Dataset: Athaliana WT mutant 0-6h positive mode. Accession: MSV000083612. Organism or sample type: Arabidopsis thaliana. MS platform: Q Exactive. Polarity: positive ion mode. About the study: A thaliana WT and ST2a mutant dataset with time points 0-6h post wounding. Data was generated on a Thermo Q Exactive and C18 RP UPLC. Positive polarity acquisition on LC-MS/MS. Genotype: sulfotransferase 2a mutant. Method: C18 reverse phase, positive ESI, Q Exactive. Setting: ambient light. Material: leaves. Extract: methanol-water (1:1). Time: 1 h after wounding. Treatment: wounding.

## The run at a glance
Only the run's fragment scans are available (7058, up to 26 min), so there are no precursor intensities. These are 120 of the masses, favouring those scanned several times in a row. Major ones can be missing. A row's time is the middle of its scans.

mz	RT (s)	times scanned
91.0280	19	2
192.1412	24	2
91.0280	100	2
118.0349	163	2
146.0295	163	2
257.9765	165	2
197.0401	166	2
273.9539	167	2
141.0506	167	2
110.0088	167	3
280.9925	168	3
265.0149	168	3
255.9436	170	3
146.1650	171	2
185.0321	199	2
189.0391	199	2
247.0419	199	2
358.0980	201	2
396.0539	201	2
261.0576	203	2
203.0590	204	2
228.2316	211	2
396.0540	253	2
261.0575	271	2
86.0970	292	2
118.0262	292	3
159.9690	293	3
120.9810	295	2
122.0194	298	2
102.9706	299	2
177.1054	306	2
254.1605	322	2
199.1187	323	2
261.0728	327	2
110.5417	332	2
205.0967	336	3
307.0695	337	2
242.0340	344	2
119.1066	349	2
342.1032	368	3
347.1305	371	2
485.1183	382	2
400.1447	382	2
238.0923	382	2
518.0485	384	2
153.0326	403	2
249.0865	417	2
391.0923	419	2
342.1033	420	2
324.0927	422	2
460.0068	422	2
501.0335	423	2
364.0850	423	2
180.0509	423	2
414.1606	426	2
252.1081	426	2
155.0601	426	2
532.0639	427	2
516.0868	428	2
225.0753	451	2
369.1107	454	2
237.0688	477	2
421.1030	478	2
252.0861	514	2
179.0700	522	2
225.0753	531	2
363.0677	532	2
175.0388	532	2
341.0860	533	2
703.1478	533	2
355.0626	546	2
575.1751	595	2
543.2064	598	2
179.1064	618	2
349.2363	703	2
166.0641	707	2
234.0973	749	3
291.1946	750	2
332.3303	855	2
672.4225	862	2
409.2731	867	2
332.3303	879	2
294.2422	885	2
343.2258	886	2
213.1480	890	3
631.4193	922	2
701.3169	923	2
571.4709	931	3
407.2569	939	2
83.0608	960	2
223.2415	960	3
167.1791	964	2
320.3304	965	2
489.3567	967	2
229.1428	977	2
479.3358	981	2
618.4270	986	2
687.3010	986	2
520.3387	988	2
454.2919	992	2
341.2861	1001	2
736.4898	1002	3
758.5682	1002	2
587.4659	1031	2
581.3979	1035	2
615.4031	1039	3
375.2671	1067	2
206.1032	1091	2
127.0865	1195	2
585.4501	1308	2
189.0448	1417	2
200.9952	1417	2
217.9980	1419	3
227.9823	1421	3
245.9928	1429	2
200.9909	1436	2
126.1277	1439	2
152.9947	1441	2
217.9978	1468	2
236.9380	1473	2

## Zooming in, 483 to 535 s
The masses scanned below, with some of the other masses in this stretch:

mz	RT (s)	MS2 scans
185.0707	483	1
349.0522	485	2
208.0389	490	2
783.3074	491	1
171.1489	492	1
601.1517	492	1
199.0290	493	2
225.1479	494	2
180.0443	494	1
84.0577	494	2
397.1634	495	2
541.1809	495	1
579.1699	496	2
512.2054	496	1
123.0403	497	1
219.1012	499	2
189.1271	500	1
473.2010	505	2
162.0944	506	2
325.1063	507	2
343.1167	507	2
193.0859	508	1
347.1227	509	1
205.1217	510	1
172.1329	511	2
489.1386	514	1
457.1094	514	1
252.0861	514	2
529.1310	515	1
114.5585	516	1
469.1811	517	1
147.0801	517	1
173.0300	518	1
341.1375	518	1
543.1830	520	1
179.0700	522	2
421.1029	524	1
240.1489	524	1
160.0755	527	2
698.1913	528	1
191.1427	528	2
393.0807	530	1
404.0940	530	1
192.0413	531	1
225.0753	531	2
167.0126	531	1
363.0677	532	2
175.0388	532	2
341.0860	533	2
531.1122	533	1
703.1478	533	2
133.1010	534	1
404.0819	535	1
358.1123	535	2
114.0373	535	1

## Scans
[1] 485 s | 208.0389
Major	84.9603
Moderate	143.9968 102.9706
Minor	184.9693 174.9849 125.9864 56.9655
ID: Likely inorganic or metal-containing ion. Confidence 0.80.

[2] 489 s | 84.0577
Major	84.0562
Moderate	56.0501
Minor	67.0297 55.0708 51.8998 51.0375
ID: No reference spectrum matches. Formula: undetermined. Low-mass fragments fit 67.0297 C3H3N2+, 56.0501 C3H6N+.

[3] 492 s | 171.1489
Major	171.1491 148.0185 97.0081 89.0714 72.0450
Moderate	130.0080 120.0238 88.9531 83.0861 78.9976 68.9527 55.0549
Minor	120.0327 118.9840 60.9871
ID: The ion is C9H19N2O+. Much of the strong signal is not assigned to this ion.

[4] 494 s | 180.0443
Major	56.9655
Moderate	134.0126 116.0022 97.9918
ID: Reads as calcium adduct ion (CaC6H10N3O+). Confidence 0.90.

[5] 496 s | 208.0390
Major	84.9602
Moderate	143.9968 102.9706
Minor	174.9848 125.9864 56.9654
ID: Likely inorganic or metal-containing ion. Confidence 0.80.

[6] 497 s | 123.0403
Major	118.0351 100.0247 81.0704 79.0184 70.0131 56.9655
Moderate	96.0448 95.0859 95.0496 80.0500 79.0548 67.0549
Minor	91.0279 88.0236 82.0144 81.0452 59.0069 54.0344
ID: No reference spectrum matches. Formula: undetermined.

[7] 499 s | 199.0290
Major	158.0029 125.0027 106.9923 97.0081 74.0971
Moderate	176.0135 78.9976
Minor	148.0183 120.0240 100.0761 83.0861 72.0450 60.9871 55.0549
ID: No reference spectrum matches. Formula: undetermined. Low-mass fragments fit 55.0549 C4H7+.

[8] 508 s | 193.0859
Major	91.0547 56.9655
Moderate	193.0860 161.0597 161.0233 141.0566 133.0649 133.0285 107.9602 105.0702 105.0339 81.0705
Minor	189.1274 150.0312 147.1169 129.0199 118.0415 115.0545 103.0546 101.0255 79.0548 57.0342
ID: The ion is C11H13O3+. Confidence 0.99.
Peak assignments:
193.0860 = C11H13O3+ precursor
161.0597 = C10H9O2+
133.0649 = C9H9O+
133.0285 = C8H5O2+
115.0545 = C9H7+
105.0702 = C8H9+
105.0339 = C7H5O+
103.0546 = C8H7+
91.0547 = C7H7+
81.0705 = C6H9+
79.0548 = C6H7+
57.0342 = C3H5O+

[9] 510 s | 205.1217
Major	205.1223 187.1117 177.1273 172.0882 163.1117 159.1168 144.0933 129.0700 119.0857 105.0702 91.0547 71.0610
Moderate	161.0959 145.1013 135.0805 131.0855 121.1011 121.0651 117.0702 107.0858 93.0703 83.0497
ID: The ion is C13H17O2+. Confidence 1.00.
Peak assignments:
205.1223 = C13H17O2+ precursor
187.1117 = C13H15O+
177.1273 = C12H17O+
172.0882 = C12H12O+•
163.1117 = C11H15O+
161.0959 = C11H13O+
159.1168 = C12H15+
145.1013 = C11H13+
144.0933 = C11H12+•
135.0805 = C9H11O+
131.0855 = C10H11+
129.0700 = C10H9+
121.1011 = C9H13+
121.0651 = C8H9O+
119.0857 = C9H11+
117.0702 = C9H9+
107.0858 = C8H11+
105.0702 = C8H9+
93.0703 = C7H9+
91.0547 = C7H7+
83.0497 = C5H7O+

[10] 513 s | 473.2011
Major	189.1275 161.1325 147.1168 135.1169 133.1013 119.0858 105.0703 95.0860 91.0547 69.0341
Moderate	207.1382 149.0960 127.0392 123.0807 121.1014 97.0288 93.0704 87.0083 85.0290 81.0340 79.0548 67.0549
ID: Likely formula C22H32O11 ([M+H]+, ion C22H33O11+). Confidence 0.95.
Peak assignments:
207.1382 = C13H19O2+
189.1275 = C13H17O+
161.1325 = C12H17+
149.0960 = C10H13O+
147.1168 = C11H15+
135.1169 = C10H15+
133.1013 = C10H13+
127.0392 = C6H7O3+
123.0807 = C8H11O+
121.1014 = C9H13+
119.0858 = C9H11+
105.0703 = C8H9+
97.0288 = C5H5O2+
95.0860 = C7H11+
93.0704 = C7H9+
91.0547 = C7H7+
87.0083 = C3H3O3+
85.0290 = C4H5O2+
81.0340 = C5H5O+
79.0548 = C6H7+
69.0341 = C4H5O+
67.0549 = C5H7+

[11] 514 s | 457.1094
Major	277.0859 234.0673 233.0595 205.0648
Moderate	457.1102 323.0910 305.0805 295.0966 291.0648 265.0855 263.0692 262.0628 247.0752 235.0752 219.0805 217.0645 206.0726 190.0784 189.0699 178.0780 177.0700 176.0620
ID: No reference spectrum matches. Tentative formulas, best first: C21H22NaO10+, score 0.65. Top candidate: [M+Na]+ of C21H22O10. Under C21H22NaO10+: peaks explained: 295.0966 C18H15O4+, 277.0859 C18H13O3+, 265.0855 C15H14NaO3+, 263.0692 C15H12NaO3+, 247.0752 C17H11O2+, 235.0752 C16H11O2+, 233.0595 C16H9O2+, 219.0805 C16H11O+, 217.0645 C16H9O+, 205.0648 C15H9O+, 189.0699 C15H9+, 177.0700 C14H9+.

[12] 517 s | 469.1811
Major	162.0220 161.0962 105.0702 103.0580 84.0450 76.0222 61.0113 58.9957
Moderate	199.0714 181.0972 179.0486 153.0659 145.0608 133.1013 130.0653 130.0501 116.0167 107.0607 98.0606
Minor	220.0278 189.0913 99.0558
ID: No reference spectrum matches. Tentative formulas, best first: C22H33N2O5S2+, score 0.38. Low-mass fragments fit 145.0608 C5H9N2O3+, 133.1013 C10H13+, 130.0653 C9H8N+, 130.0501 C5H8NO3+, 107.0607 C6H7N2+, 105.0702 C8H9+, 99.0558 C4H7N2O+, 98.0606 C5H8NO+, 84.0450 C4H6NO+. Possible markers: 130.0653 (indole methylene), 84.0450 (glutamate or glutamine fragment).

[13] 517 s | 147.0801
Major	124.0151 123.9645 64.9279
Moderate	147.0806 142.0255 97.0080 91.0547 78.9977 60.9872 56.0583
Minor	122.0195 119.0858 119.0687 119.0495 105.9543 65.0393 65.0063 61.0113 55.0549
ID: The ion is C10H11O+. Possibly formed in the source. Much of the strong signal is not assigned to this ion.

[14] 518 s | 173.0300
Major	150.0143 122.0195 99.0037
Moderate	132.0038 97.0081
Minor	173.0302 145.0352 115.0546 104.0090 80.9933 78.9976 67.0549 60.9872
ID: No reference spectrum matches. Formula: undetermined.

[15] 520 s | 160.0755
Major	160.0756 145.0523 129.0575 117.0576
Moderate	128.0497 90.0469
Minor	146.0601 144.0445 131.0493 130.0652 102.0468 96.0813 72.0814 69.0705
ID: The ion is C10H10NO+. Confidence 1.00.
Peak assignments:
146.0601 = C9H8NO+
145.0523 = C9H7NO+•
144.0445 = C9H6NO+
131.0493 = C9H7O+
130.0652 = C9H8N+
129.0575 = C9H7N+•
128.0497 = C9H6N+
117.0576 = C8H7N+•
90.0469 = C7H6+•

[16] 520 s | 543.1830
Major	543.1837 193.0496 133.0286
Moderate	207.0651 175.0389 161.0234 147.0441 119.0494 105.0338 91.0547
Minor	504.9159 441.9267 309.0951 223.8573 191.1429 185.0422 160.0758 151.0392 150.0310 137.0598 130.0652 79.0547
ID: Tentative composition C26H32NaO11+. Confidence 0.59.
Peak assignments:
543.1837 = C26H32NaO11+ precursor
309.0951 = C13H18NaO7+
207.0651 = C11H11O4+
193.0496 = C10H9O4+
191.1429 = C13H19O+
185.0422 = C6H10NaO5+
175.0389 = C10H7O3+
161.0234 = C9H5O3+
151.0392 = C8H7O3+
150.0310 = C8H6O3+•
147.0441 = C9H7O2+
137.0598 = C8H9O2+
133.0286 = C8H5O2+
119.0494 = C8H7O+
105.0338 = C7H5O+
91.0547 = C7H7+
79.0547 = C6H7+

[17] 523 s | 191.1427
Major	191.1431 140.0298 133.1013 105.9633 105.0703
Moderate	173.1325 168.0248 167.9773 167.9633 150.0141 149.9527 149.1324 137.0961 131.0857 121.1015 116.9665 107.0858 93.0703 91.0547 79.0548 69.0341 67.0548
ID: The ion is C13H19O+. Confidence 0.92.
Peak assignments:
191.1431 = C13H19O+ precursor
173.1325 = C13H17+
149.1324 = C11H17+
137.0961 = C9H13O+
133.1013 = C10H13+
131.0857 = C10H11+
121.1015 = C9H13+
107.0858 = C8H11+
105.0703 = C8H9+
93.0703 = C7H9+
91.0547 = C7H7+
79.0548 = C6H7+
69.0341 = C4H5O+
67.0548 = C5H7+
Ranked candidates for C13H18O [M+H]+:
4-(2,6,6-trimethylcyclohex-2-en-1-ylidene)but-3-en-2-one, CC(=O)C=C=C1C(C)=CCCC1(C)C: 11%
4-(6,6-dimethyl-2-bicyclo[3.1.1]hept-2-enyl)but-3-en-2-one, CC(=O)C=CC1=CCC2CC1C2(C)C: 7%
other: 82%

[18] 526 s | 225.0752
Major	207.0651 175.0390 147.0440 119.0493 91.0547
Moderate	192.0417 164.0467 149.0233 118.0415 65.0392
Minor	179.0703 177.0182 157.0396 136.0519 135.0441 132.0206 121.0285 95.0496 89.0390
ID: [M+H]+ of Sinapic acid (C11H12O5); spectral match. c1(C=CC(=O)O)cc(OC)c(O)c(OC)c1. (Phenylpropanoids and polyketides > Cinnamic acids and derivatives).
Peak assignments:
207.0651 = C11H11O4+
192.0417 = C10H8O4+•
179.0703 = C10H11O3+
177.0182 = C9H5O4+
175.0390 = C10H7O3+
164.0467 = C9H8O3+•
149.0233 = C8H5O3+
147.0440 = C9H7O2+ coumaroyl acylium
135.0441 = C8H7O2+
121.0285 = C7H5O2+
119.0493 = C8H7O+
118.0415 = C8H6O+•
95.0496 = C6H7O+
91.0547 = C7H7+ benzyl/tropylium
89.0390 = C7H5+
65.0392 = C5H5+

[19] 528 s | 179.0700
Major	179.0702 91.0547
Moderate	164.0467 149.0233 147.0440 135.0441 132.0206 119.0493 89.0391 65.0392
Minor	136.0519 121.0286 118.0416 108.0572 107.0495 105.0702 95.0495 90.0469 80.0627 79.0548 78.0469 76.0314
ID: The ion is C10H11O3+. Confidence 1.00.
Peak assignments:
179.0702 = C10H11O3+ precursor
164.0467 = C9H8O3+•
149.0233 = C8H5O3+
147.0440 = C9H7O2+
136.0519 = C8H8O2+•
135.0441 = C8H7O2+
121.0286 = C7H5O2+
119.0493 = C8H7O+
107.0495 = C7H7O+
105.0702 = C8H9+
95.0495 = C6H7O+
91.0547 = C7H7+
90.0469 = C7H6+•
89.0391 = C7H5+
79.0548 = C6H7+
76.0314 = C6H4+•
65.0392 = C5H5+

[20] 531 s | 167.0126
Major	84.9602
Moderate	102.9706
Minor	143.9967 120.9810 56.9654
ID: Reads as calcium adduct ion (CaC5H7N2O2+). Confidence 0.76.

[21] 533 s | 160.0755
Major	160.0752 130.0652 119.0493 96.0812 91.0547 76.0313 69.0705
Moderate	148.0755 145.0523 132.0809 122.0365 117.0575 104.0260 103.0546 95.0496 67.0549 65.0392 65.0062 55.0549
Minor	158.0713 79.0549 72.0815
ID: The ion is C10H10NO+. Confidence 0.99.
Peak assignments:
145.0523 = C9H7NO+•
132.0809 = C9H10N+
130.0652 = C9H8N+
119.0493 = C8H7O+
117.0575 = C8H7N+•
104.0260 = C7H4O+•
103.0546 = C8H7+
95.0496 = C6H7O+
91.0547 = C7H7+
79.0549 = C6H7+
76.0313 = C6H4+•
67.0549 = C5H7+
65.0392 = C5H5+
55.0549 = C4H7+

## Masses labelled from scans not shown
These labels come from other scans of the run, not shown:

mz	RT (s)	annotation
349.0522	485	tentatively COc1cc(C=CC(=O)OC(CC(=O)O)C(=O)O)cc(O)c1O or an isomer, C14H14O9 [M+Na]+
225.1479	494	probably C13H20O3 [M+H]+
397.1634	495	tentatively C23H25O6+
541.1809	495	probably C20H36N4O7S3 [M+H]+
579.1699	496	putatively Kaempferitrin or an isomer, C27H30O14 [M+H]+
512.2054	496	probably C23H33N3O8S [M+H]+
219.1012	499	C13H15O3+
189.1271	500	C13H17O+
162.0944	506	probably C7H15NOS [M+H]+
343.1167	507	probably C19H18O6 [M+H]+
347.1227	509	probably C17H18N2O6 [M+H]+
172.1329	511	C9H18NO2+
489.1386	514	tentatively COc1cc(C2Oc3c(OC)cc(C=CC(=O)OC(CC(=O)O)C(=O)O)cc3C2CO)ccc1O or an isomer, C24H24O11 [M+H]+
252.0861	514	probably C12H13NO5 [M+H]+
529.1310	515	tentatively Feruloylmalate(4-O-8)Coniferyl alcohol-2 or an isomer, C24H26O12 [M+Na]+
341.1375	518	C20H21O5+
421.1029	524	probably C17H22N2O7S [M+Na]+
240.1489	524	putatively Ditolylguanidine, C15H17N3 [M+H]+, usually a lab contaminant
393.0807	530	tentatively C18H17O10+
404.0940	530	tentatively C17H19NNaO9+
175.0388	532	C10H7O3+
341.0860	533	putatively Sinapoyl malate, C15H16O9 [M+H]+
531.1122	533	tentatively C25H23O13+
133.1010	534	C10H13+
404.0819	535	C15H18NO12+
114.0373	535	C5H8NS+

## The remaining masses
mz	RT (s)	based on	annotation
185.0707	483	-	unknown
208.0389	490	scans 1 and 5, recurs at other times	probably an inorganic or metal-containing ion (perhaps background, or a peak's tail)
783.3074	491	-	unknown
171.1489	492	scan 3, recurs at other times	probably C9H19N2O+ (the spectrum may be mixed) (perhaps background, or a peak's tail)
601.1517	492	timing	probably [M+Na]+ of the molecule that gives 579.1699 (putatively Kaempferitrin or an isomer)
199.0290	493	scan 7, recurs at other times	unknown (perhaps background, or a peak's tail)
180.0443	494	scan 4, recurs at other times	probably a calcium adduct ion (perhaps background, or a peak's tail)
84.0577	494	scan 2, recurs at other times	unknown (perhaps background, or a peak's tail)
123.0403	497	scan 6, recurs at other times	unknown (perhaps background, or a peak's tail)
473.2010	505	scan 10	probably C22H32O11 [M+H]+
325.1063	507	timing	probably [M+H-H2O]+ of the molecule that gives 343.1167 (C19H18O6)
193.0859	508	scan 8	C11H13O3+
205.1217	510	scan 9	C13H17O2+
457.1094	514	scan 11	unknown
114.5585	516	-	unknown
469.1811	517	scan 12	unknown
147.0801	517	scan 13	probably C10H11O+ (the spectrum may be mixed)
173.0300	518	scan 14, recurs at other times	unknown (perhaps background, or a peak's tail)
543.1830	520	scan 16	tentatively C26H32NaO11+
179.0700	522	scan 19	C10H11O3+
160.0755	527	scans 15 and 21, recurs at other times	C10H10NO+ (perhaps background, or a peak's tail)
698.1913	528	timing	probably [2M+NH4]+ of the molecule that gives 341.0860 (putatively Sinapoyl malate)
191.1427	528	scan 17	C13H19O+
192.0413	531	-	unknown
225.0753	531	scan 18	putatively Sinapic acid, C11H12O5 [M+H]+
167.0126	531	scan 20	probably a calcium adduct ion
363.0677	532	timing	probably [M+Na]+ of the molecule that gives 341.0860 (putatively Sinapoyl malate)
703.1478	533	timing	probably [2M+Na]+ of the molecule that gives 341.0860 (putatively Sinapoyl malate)
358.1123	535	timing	probably [M+NH4]+ of the molecule that gives 341.0860 (putatively Sinapoyl malate)

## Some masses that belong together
- At 496 s, 2 masses probably come from one molecule, putatively Kaempferitrin or an isomer (C27H30O14): 579.1699 [M+H]+ and 601.1517 [M+Na]+.
- At 507 s, 2 masses probably come from one molecule, C19H18O6: 343.1167 [M+H]+ and 325.1063 [M+H-H2O]+.
- At 533 s, 5 masses probably come from one molecule, putatively Sinapoyl malate (C15H16O9): 341.0860 [M+H]+, 363.0677 [M+Na]+, 358.1123 [M+NH4]+, 703.1478 [2M+Na]+ and 698.1913 [2M+NH4]+.